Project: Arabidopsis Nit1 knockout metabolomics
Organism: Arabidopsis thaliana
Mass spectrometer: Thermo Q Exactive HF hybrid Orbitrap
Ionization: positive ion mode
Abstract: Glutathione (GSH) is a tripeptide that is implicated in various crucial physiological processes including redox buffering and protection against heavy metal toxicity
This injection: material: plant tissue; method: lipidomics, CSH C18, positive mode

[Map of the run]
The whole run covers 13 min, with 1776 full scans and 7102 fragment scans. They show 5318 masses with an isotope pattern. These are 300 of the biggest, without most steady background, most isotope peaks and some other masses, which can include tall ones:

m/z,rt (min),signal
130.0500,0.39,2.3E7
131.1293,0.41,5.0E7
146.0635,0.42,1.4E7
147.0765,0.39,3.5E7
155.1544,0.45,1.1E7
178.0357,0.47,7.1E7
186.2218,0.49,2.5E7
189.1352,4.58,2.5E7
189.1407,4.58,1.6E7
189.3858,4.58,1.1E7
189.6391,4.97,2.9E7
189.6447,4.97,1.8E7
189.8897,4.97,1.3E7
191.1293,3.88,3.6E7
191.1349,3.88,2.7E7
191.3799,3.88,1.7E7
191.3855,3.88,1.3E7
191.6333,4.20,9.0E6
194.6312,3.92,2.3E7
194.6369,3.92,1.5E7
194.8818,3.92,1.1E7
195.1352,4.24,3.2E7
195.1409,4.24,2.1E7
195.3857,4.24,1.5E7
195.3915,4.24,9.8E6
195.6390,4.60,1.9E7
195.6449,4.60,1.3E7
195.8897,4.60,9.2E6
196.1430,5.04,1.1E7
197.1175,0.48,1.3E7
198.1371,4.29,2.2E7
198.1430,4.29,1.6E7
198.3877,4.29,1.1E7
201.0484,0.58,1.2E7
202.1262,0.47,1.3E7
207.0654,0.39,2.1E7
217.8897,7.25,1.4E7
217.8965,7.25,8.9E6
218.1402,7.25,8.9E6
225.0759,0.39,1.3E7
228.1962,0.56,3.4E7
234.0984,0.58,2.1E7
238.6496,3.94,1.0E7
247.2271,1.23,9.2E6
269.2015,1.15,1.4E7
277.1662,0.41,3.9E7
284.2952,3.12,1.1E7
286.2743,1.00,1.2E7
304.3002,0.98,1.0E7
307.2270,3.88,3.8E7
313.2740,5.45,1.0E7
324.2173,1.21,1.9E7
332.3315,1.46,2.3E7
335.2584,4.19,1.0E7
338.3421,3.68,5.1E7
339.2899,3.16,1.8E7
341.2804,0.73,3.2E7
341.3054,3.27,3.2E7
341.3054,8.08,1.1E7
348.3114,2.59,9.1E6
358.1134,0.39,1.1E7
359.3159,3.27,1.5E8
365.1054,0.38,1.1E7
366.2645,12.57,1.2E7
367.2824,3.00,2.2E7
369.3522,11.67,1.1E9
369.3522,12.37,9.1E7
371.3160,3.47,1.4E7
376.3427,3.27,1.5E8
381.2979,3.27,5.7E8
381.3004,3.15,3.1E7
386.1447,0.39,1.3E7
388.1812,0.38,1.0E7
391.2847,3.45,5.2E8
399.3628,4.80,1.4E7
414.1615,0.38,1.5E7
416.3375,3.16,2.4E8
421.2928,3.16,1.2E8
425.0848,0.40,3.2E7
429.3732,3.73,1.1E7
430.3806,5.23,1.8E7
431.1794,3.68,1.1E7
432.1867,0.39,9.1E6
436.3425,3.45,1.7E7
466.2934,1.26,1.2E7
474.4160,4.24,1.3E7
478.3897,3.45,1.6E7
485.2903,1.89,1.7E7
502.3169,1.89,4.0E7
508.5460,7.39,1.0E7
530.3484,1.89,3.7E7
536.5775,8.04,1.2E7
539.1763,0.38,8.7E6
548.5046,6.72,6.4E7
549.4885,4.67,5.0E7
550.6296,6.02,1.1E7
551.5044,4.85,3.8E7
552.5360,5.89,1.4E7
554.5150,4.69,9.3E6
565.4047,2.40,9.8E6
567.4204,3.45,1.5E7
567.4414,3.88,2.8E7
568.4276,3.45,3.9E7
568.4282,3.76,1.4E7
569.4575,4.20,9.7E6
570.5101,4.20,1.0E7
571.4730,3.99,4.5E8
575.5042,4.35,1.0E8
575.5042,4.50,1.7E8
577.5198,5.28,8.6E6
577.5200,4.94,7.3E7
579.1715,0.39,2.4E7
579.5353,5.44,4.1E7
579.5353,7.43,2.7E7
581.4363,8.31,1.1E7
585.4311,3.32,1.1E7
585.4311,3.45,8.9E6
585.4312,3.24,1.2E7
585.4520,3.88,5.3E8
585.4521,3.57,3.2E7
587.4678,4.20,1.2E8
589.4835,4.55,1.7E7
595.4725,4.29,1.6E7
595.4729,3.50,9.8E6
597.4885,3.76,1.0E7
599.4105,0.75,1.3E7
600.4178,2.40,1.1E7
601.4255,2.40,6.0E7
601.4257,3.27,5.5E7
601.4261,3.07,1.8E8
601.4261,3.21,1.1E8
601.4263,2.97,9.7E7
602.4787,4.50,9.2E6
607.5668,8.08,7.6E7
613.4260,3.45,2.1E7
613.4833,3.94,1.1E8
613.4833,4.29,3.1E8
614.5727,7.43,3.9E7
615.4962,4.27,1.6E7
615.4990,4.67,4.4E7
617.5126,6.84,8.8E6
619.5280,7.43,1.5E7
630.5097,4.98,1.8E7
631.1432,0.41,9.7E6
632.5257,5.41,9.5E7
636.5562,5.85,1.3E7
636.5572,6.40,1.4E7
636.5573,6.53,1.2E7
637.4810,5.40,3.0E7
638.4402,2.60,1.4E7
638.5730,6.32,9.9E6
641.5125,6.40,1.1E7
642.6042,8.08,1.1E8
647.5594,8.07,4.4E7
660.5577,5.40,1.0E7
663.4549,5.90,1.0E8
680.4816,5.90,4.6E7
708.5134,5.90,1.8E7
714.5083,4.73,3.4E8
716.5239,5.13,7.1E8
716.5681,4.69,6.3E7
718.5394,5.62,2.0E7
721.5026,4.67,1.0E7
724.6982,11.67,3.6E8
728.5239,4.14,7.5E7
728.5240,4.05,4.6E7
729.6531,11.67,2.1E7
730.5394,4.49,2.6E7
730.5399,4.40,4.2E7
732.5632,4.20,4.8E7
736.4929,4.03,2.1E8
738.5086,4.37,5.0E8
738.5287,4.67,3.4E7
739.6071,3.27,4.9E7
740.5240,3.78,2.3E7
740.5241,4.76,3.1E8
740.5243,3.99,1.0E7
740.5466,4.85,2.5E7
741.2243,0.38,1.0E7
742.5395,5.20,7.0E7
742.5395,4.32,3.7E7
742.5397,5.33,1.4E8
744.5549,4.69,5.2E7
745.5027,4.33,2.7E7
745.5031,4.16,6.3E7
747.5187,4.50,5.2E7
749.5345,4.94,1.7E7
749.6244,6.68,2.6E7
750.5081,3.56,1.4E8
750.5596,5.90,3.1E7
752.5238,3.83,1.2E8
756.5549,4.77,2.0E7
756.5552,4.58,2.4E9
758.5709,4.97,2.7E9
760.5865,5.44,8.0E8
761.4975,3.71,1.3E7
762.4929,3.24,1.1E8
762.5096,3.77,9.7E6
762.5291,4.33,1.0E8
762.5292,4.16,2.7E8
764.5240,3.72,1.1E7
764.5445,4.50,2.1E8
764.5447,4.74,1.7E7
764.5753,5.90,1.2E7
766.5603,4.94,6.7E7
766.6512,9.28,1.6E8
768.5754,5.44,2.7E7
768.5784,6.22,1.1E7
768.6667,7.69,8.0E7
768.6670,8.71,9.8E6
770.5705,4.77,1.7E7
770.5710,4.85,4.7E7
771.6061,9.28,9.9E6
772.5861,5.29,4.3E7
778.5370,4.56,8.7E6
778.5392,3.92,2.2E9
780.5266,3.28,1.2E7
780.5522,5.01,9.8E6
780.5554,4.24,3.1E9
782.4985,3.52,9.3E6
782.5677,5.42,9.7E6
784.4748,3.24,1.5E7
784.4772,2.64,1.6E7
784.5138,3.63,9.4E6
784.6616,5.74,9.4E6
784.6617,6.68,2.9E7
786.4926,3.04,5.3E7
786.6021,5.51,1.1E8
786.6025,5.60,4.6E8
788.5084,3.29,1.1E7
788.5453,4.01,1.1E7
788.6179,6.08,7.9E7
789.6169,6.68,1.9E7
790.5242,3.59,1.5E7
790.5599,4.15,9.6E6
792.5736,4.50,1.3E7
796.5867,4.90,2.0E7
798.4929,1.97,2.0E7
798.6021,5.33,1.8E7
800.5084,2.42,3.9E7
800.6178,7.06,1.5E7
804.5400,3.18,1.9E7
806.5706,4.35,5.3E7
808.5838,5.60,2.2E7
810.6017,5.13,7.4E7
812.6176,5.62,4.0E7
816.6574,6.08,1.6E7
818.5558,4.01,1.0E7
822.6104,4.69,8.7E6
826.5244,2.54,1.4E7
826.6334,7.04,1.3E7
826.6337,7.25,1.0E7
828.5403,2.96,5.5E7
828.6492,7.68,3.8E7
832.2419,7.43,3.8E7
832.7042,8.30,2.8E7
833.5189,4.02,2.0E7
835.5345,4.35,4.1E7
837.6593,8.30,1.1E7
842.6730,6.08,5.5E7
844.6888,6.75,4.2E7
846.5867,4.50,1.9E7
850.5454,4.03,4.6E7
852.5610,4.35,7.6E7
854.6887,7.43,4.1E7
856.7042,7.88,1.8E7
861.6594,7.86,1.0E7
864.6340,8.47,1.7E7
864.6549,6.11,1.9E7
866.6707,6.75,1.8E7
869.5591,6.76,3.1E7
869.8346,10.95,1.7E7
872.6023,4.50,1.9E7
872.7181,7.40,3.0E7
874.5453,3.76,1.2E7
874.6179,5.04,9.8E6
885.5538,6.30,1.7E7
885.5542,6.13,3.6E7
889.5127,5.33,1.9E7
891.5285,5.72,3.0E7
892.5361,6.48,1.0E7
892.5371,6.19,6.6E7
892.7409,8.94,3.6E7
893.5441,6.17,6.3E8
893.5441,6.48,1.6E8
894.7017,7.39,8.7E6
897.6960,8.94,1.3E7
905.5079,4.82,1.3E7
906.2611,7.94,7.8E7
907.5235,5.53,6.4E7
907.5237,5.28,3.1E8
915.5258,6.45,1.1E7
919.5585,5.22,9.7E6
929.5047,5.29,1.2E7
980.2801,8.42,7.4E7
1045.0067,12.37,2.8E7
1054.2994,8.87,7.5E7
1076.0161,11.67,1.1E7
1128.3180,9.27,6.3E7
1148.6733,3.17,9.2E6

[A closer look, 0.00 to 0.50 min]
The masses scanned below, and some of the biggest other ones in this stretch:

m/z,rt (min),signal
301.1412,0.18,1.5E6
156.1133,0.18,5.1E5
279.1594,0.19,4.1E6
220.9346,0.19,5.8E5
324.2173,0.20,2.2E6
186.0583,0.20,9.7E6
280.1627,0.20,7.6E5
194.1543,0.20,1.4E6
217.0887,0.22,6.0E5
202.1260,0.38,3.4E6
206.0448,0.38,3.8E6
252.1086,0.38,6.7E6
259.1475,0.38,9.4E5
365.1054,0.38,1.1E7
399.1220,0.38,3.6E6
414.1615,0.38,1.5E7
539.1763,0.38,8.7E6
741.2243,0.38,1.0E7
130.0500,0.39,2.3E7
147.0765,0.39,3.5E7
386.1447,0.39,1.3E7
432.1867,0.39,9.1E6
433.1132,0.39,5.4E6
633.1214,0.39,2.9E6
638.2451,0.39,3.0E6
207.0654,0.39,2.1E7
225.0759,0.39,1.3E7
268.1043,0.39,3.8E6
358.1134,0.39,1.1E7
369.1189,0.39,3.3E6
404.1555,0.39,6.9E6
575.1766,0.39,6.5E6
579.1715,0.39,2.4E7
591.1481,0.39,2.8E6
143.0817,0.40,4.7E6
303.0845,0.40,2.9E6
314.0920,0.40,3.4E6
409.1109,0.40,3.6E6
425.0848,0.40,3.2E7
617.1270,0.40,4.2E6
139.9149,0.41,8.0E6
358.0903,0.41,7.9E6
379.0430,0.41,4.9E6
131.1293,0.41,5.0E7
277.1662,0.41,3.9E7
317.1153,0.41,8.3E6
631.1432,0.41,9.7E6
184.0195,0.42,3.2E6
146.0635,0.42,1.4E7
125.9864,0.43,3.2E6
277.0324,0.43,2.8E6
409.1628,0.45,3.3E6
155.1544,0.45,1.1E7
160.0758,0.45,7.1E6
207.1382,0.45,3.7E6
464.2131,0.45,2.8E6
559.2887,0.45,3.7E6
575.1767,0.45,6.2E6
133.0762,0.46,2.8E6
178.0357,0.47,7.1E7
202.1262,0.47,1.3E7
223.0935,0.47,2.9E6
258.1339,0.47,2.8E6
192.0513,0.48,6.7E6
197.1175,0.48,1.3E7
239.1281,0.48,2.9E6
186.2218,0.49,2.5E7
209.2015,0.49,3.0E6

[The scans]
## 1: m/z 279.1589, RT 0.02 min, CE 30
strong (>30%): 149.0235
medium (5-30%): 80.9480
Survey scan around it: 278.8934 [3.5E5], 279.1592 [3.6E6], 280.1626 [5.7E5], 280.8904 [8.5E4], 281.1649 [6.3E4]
Ion formula probably C16H23O4+.
Structure candidates for C16H22O4 [M+H]+, most likely first:
- Dibutyl phthalate, CCCCOC(=O)c1ccccc1C(=O)OCCCC, p=38%
- other, p=62%
Annotated peaks:
- 149.0235: C8H5O3+ (loss of C8H18O)

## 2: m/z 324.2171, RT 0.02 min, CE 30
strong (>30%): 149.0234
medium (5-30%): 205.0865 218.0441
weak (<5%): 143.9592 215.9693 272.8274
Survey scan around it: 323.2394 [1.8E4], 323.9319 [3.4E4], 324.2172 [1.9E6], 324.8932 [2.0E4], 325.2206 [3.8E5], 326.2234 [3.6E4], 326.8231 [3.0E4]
Ion formula probably C18H30NO4+.
Annotated peaks:
- 149.0234: C8H5O3+

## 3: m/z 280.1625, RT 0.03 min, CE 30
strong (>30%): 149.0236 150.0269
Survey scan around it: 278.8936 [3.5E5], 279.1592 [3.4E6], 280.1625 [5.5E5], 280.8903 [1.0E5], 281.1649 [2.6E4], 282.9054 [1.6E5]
Ion formula C16H23O4+; adduct and structure open. The selected precursor is its M+1 isotope peak.

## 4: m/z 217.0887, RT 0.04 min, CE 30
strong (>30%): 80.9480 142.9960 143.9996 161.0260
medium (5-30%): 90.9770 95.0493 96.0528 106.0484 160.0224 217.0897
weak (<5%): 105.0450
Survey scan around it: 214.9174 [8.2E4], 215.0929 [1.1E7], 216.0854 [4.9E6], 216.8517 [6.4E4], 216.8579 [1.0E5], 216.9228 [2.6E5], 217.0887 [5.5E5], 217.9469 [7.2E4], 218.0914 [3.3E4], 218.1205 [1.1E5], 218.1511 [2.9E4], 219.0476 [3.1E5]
Precursor loses C4H8 to 161.0260. Fragments with one fitting formula: 95.0493 C6H7O+. No formula scored well. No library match.

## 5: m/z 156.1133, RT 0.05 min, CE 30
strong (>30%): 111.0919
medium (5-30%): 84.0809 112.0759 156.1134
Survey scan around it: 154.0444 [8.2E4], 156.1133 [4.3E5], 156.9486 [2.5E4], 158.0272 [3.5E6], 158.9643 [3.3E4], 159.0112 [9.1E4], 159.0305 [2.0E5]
Likely formula C7H13N3O ([M+H]+, ion C7H14N3O+). Likely class: Carboxylic acids and derivatives.
Annotated peaks:
- 156.1134: C7H14N3O+ precursor
- 112.0759: C6H10NO+ (loss of CH4N2)
- 111.0919: C6H11N2+ (loss of CH3NO)
- 84.0809: C5H10N+ (loss of C2H4N2O)

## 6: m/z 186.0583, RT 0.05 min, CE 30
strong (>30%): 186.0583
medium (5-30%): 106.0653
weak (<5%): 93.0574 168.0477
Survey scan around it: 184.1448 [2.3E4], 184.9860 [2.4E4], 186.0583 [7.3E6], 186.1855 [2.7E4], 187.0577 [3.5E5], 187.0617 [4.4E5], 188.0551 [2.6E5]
Ion formula probably C8H12NO2S+. The call may need more than this one scan.
Annotated peaks:
- 186.0583: C8H12NO2S+ precursor
- 168.0477: C8H10NOS+ (loss of H2O)
- 106.0653: C7H8N+ (loss of CH4O2S)
- 93.0574: C6H7N+•

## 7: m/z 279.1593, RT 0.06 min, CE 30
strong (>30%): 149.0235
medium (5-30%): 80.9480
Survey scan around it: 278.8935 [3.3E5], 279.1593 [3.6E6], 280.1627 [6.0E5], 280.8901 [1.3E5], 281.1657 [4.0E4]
Likely formula C16H22O4 ([M+H]+, ion C16H23O4+).
Annotated peaks:
- 149.0235: C8H5O3+ (loss of C8H18O)

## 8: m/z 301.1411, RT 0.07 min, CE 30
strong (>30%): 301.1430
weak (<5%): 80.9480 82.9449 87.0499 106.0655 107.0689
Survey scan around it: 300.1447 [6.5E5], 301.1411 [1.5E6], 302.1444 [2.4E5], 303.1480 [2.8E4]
Ion formula C16H22NaO4+; adduct and structure open. Another ion of the same compound would help confirm this.

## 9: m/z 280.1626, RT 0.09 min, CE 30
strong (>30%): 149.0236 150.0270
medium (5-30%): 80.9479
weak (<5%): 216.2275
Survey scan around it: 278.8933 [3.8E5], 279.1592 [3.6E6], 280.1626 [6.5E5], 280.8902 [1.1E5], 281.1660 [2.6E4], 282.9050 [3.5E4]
[M+H]+ of C16H22O4; a weak lead is Dibutyl phthalate, CCCCOC(=O)c1ccccc1C(=O)OCCCC or something close to it. Likely class: Benzene and substituted derivatives. The selected precursor is its M+1 isotope peak.

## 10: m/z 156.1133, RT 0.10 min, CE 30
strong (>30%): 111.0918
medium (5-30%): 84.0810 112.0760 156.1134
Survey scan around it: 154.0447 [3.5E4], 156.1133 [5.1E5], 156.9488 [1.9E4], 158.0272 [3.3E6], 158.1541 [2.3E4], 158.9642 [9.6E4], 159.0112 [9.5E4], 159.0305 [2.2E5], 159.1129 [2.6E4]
Likely formula C7H13N3O ([M+H]+, ion C7H14N3O+). Likely class: Carboxylic acids and derivatives.
Annotated peaks:
- 156.1134: C7H14N3O+ precursor
- 112.0760: C6H10NO+ (loss of CH4N2)
- 111.0918: C6H11N2+ (loss of CH3NO)
- 84.0810: C5H10N+ (loss of C2H4N2O)

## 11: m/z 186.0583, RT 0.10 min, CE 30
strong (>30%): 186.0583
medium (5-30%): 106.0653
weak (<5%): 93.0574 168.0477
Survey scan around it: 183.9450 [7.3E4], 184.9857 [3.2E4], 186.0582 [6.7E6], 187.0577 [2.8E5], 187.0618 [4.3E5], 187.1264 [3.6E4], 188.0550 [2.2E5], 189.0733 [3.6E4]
Ion formula probably C8H12NO2S+. The call may need more than this one scan.
Annotated peaks:
- 186.0583: C8H12NO2S+ precursor
- 168.0477: C8H10NOS+ (loss of H2O)
- 106.0653: C7H8N+ (loss of CH4O2S)
- 93.0574: C6H7N+•

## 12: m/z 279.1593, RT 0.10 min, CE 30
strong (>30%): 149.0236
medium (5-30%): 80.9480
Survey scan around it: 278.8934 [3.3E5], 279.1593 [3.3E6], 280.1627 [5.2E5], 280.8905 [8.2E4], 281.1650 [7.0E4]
Likely formula C16H22O4 ([M+H]+, ion C16H23O4+). Likely class: Benzene and substituted derivatives.
Annotated peaks:
- 149.0236: C8H5O3+ (loss of C8H18O)

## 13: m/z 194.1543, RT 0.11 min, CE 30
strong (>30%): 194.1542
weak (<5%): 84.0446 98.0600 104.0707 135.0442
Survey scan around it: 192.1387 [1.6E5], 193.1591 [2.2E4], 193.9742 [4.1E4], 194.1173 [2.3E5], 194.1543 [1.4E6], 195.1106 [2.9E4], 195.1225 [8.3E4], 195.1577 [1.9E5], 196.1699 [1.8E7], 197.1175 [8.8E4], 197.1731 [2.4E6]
Ion formula probably C12H20NO+. The call may need more than this one scan.

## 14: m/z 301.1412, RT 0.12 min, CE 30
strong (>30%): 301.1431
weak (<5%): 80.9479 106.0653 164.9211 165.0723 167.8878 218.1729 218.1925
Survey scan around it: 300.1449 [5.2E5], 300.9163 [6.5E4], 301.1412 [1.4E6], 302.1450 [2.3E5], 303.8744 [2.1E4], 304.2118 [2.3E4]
Ion formula C16H22NaO4+; adduct and structure open. Another ion of the same compound would help confirm this.

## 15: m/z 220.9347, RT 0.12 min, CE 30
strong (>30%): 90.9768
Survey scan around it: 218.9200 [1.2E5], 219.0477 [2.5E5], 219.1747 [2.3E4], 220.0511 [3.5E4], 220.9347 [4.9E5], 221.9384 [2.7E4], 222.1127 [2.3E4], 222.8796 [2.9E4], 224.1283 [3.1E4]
Reads as inorganic or metal-containing ion.

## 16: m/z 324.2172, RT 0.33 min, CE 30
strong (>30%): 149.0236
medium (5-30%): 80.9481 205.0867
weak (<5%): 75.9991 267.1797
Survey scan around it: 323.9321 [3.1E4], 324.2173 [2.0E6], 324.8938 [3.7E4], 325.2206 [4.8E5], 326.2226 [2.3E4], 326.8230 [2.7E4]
Likely formula C18H26O4 ([M+NH4]+, ion C18H30NO4+). Likely class: Benzene and substituted derivatives.
Structure candidates for C18H26O4 [M+NH4]+, most likely first:
- 1-O-butyl 2-O-hexyl benzene-1,2-dicarboxylate, CCCCCCOC(=O)c1ccccc1C(=O)OCCCC, p=12%
- other, p=88%
Annotated peaks:
- 149.0236: C8H5O3+

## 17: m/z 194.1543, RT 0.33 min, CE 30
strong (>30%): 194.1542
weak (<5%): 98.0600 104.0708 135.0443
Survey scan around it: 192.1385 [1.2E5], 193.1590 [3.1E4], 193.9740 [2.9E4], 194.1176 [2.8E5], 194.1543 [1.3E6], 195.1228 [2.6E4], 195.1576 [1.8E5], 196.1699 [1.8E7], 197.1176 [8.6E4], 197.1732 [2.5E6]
Ion formula C12H20NO+; adduct and structure open. Another ion of the same compound would help confirm this.

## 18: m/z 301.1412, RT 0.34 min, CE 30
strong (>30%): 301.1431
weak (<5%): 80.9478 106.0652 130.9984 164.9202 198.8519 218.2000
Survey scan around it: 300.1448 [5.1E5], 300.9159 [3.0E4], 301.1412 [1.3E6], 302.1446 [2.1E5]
Ion formula C16H22NaO4+; adduct and structure open. Another ion of the same compound would help confirm this.

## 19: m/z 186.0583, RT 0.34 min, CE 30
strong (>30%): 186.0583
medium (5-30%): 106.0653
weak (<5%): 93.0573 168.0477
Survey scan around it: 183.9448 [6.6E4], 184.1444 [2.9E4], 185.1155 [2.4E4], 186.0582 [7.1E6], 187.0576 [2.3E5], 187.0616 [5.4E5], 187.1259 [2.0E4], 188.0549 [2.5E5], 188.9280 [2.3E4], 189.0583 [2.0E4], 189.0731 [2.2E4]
Ion formula probably C8H12NO2S+. The call may need more than this one scan.
Annotated peaks:
- 186.0583: C8H12NO2S+ precursor
- 168.0477: C8H10NOS+ (loss of H2O)
- 106.0653: C7H8N+ (loss of CH4O2S)
- 93.0573: C6H7N+•

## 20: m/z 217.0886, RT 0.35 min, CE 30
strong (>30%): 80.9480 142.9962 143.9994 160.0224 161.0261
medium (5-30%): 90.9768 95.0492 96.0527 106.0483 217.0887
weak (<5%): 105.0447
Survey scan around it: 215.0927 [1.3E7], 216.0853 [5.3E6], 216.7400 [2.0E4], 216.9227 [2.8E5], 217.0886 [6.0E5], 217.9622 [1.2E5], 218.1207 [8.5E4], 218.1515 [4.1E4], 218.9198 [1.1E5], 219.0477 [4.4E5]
Precursor loses C4H8 to 161.0261. Fragments with one fitting formula: 95.0492 C6H7O+. No formula scored well. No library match.

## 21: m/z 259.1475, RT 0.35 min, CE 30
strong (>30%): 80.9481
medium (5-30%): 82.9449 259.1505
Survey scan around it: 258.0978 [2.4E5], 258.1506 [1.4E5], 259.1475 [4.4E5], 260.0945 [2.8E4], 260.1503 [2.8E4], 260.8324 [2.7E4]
Ion formula probably C12H23N2O2S+. Another ion of the same compound would help confirm this.

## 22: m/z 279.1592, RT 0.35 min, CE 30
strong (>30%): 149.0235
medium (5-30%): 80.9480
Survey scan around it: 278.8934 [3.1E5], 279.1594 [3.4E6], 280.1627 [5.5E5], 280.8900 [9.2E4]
[M+H]+ of C16H22O4; a weak lead is Dibutyl phthalate, CCCCOC(=O)c1ccccc1C(=O)OCCCC or something close to it. Likely class: Benzene and substituted derivatives.
Structure candidates for C16H22O4 [M+H]+, most likely first:
- Dibutyl phthalate, CCCCOC(=O)c1ccccc1C(=O)OCCCC, p=48%
- Diisobutyl phthalate, CC(C)COC(=O)c1ccccc1C(=O)OCC(C)C, p=9%
- Octyl hydrogen phthalate, CCCCCCCCOC(=O)c1ccccc1C(=O)O, p=5%
- Butyl isobutyl phthalate, CCCCOC(=O)c1ccccc1C(=O)OCC(C)C, p=4%
- other, p=34%
Annotated peaks:
- 149.0235: C8H5O3+ (loss of C8H18O)

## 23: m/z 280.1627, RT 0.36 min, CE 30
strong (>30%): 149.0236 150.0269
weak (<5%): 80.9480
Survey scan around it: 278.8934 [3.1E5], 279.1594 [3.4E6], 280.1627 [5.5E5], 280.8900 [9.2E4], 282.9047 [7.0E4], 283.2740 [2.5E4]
Ion formula C16H23O4+; adduct and structure open. The selected precursor is its M+1 isotope peak.

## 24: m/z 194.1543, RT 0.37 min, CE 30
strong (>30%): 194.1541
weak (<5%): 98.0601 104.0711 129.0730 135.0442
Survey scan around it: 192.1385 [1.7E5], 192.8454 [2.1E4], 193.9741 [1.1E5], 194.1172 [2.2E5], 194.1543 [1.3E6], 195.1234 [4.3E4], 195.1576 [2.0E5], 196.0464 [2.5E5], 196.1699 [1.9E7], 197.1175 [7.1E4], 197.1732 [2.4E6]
Ion formula C12H20NO+; adduct and structure open. Another ion of the same compound would help confirm this.

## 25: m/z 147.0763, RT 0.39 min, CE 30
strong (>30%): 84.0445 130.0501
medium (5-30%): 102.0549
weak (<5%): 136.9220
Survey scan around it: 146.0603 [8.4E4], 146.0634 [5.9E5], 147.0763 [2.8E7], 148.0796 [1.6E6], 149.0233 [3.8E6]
[M+H]+ of C5H10N2O3: Glutamine, NC(=O)CCC(N)C(=O)O.
Structure candidates for C5H10N2O3 [M+H]+, most likely first:
- Glutamine, NC(=O)CCC(N)C(=O)O, p=91%
- other, p=9%
Annotated peaks:
- 130.0501: C5H8NO3+ (loss of NH3)
- 102.0549: C4H8NO2+ (loss of CH3NO)
- 84.0445: C4H6NO+ (loss of CH5NO2)

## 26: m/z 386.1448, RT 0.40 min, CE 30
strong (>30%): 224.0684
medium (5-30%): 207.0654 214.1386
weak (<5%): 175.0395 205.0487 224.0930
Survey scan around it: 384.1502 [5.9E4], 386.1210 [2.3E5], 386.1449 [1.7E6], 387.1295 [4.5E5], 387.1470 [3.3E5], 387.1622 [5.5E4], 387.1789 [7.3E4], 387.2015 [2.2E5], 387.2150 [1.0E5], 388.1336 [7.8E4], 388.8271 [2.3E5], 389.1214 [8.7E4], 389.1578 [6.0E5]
Ion formula C17H24NO9+; adduct and structure open. Another ion of the same compound would help confirm this.
Annotated peaks:
- 224.0930: C11H14NO4+ (loss of C6H10O5)
- 224.0684: C11H12O5+•
- 207.0654: C11H11O4+ (loss of C6H13NO5)

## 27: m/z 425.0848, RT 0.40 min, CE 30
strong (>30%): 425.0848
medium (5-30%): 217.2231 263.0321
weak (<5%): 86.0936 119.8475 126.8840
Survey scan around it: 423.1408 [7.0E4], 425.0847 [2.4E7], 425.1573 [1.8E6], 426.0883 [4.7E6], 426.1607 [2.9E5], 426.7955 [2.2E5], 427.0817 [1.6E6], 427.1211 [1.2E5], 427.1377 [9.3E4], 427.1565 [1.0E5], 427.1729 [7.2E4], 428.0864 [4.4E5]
Ion formula probably C20H18NaO9+.

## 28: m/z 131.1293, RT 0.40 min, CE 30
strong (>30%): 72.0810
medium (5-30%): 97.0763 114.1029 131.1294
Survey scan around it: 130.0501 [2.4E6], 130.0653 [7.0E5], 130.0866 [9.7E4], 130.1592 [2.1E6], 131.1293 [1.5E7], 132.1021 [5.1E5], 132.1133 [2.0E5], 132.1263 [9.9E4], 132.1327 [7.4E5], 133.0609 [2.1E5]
[M+H]+ of C5H14N4: Agmatine, N=C(N)NCCCCN. Likely class: Organonitrogen compounds.
Structure candidates for C5H14N4 [M+H]+, most likely first:
- Agmatine, N=C(N)NCCCCN, p=93%
- other, p=7%
Annotated peaks:
- 131.1294: C5H15N4+ precursor
- 114.1029: C5H12N3+ (loss of NH3)
- 72.0810: C4H10N+ (*CCCCN)

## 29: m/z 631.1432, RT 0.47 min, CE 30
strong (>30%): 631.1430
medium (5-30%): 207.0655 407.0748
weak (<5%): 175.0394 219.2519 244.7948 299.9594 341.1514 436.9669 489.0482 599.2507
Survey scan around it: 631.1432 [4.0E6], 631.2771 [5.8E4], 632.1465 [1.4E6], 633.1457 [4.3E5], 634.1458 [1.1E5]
Likely Disinapoyl Hexoside, COc1cc(C=CC(=O)OC2OC(CO)C(O)C(O)C2OC(=O)C=Cc2cc(OC)c(O)c(OC)c2)cc(OC)c1O or a close isomer (C28H32O14, [M+K]+).
Structure candidates for C28H32O14 [M+K]+, most likely first:
- Disinapoyl Hexoside, COc1cc(C=CC(=O)OC2OC(CO)C(O)C(O)C2OC(=O)C=Cc2cc(OC)c(O)c(OC)c2)cc(OC)c1O, p=49%
- COc1cc(C=CC(=O)OC2OC(CO)C(O)C(OC(=O)C=Cc3cc(OC)c(O)c(OC)c3)C2O)cc(OC)c1O, p=9%
- COc1cc(C=CC(=O)OCC2OC(OC(=O)C=Cc3cc(OC)c(O)c(OC)c3)C(O)C(O)C2O)cc(OC)c1O, p=4%
- other, p=38%
Annotated peaks:
- 631.1430: C28H32KO14+ precursor
- 407.0748: C17H20KO9+
- 341.1514: C19H26KO3+
- 207.0655: C11H11O4+
- 175.0394: C10H7O3+

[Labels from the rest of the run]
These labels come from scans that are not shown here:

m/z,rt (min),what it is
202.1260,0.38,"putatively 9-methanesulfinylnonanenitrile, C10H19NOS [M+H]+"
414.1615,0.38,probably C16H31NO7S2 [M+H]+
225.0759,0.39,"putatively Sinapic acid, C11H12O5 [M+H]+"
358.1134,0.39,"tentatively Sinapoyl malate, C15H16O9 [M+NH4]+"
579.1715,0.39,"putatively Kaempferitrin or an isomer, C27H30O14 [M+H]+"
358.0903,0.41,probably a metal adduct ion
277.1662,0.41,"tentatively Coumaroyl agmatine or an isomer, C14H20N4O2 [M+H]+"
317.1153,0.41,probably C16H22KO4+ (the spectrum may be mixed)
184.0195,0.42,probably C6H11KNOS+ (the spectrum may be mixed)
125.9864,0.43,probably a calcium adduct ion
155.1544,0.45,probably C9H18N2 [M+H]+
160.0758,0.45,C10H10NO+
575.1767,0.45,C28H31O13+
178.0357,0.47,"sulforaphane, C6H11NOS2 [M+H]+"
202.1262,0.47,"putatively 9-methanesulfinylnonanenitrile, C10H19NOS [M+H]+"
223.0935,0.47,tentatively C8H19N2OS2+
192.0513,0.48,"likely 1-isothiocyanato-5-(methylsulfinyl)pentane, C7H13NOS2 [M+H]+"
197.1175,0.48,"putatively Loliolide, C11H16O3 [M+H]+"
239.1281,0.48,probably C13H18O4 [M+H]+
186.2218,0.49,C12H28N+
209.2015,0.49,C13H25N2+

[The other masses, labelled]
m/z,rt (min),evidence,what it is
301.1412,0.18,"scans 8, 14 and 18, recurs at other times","probably C16H22NaO4+ (perhaps background, or a peak's tail)"
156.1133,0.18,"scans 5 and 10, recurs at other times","probably C7H13N3O [M+H]+ (perhaps background, or a peak's tail)"
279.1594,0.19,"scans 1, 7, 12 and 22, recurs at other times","tentatively Dibutyl phthalate or an isomer, C16H22O4 [M+H]+, usually a lab contaminant (perhaps background, or a peak's tail)"
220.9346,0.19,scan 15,probably an inorganic or metal-containing ion
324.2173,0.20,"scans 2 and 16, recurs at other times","probably C18H26O4 [M+NH4]+ (perhaps background, or a peak's tail)"
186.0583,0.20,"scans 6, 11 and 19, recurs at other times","tentatively C8H12NO2S+ (perhaps background, or a peak's tail)"
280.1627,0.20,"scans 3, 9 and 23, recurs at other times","perhaps an isotope peak of C16H23O4+ (perhaps background, or a peak's tail)"
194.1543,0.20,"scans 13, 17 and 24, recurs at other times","tentatively C12H20NO+ (perhaps background, or a peak's tail)"
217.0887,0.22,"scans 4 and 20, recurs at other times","unknown (perhaps background, or a peak's tail)"
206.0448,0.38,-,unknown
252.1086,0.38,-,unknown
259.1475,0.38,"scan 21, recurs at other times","tentatively C12H23N2O2S+ (perhaps background, or a peak's tail)"
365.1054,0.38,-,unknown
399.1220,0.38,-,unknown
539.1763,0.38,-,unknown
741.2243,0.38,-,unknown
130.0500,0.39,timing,probably [M+H-NH3]+ of the molecule that gives 147.0765 (Glutamine)
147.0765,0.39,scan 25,"Glutamine, C5H10N2O3 [M+H]+"
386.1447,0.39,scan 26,probably C17H24NO9+
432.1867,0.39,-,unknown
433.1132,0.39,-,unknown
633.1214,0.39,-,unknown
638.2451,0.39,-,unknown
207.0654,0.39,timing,probably [M+H-H2O]+ of the molecule that gives 225.0759 (putatively Sinapic acid)
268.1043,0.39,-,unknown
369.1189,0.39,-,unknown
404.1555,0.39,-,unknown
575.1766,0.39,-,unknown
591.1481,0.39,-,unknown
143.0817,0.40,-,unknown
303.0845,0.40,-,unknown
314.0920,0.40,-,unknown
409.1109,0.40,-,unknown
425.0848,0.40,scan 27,tentatively C20H18NaO9+
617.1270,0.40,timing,probably [M+K]+ of the molecule that gives 579.1715 (putatively Kaempferitrin or an isomer)
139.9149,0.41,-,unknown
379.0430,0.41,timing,probably [M+K]+ of the molecule that gives 358.1134 (tentatively Sinapoyl malate)
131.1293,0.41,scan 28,"Agmatine, C5H14N4 [M+H]+"
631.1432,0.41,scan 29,"likely Disinapoyl Hexoside or an isomer, C28H32O14 [M+K]+"
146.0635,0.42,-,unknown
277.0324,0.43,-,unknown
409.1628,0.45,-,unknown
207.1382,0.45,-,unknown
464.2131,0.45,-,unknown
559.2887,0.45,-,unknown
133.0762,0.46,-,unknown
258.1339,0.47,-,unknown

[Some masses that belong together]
- At 0.39 min, 2 masses probably come from one molecule, Glutamine (C5H10N2O3): 147.0765 [M+H]+ and 130.0500 [M+H-NH3]+.
- At 0.39 min, 2 masses probably come from one molecule, putatively Kaempferitrin or an isomer (C27H30O14): 579.1715 [M+H]+ and 617.1270 [M+K]+.
- At 0.39 min, 2 masses probably come from one molecule, putatively Sinapic acid (C11H12O5): 225.0759 [M+H]+ and 207.0654 [M+H-H2O]+.
- At 0.39 min, 2 masses probably come from one molecule, tentatively Sinapoyl malate (C15H16O9): 358.1134 [M+NH4]+ and 379.0430 [M+K]+.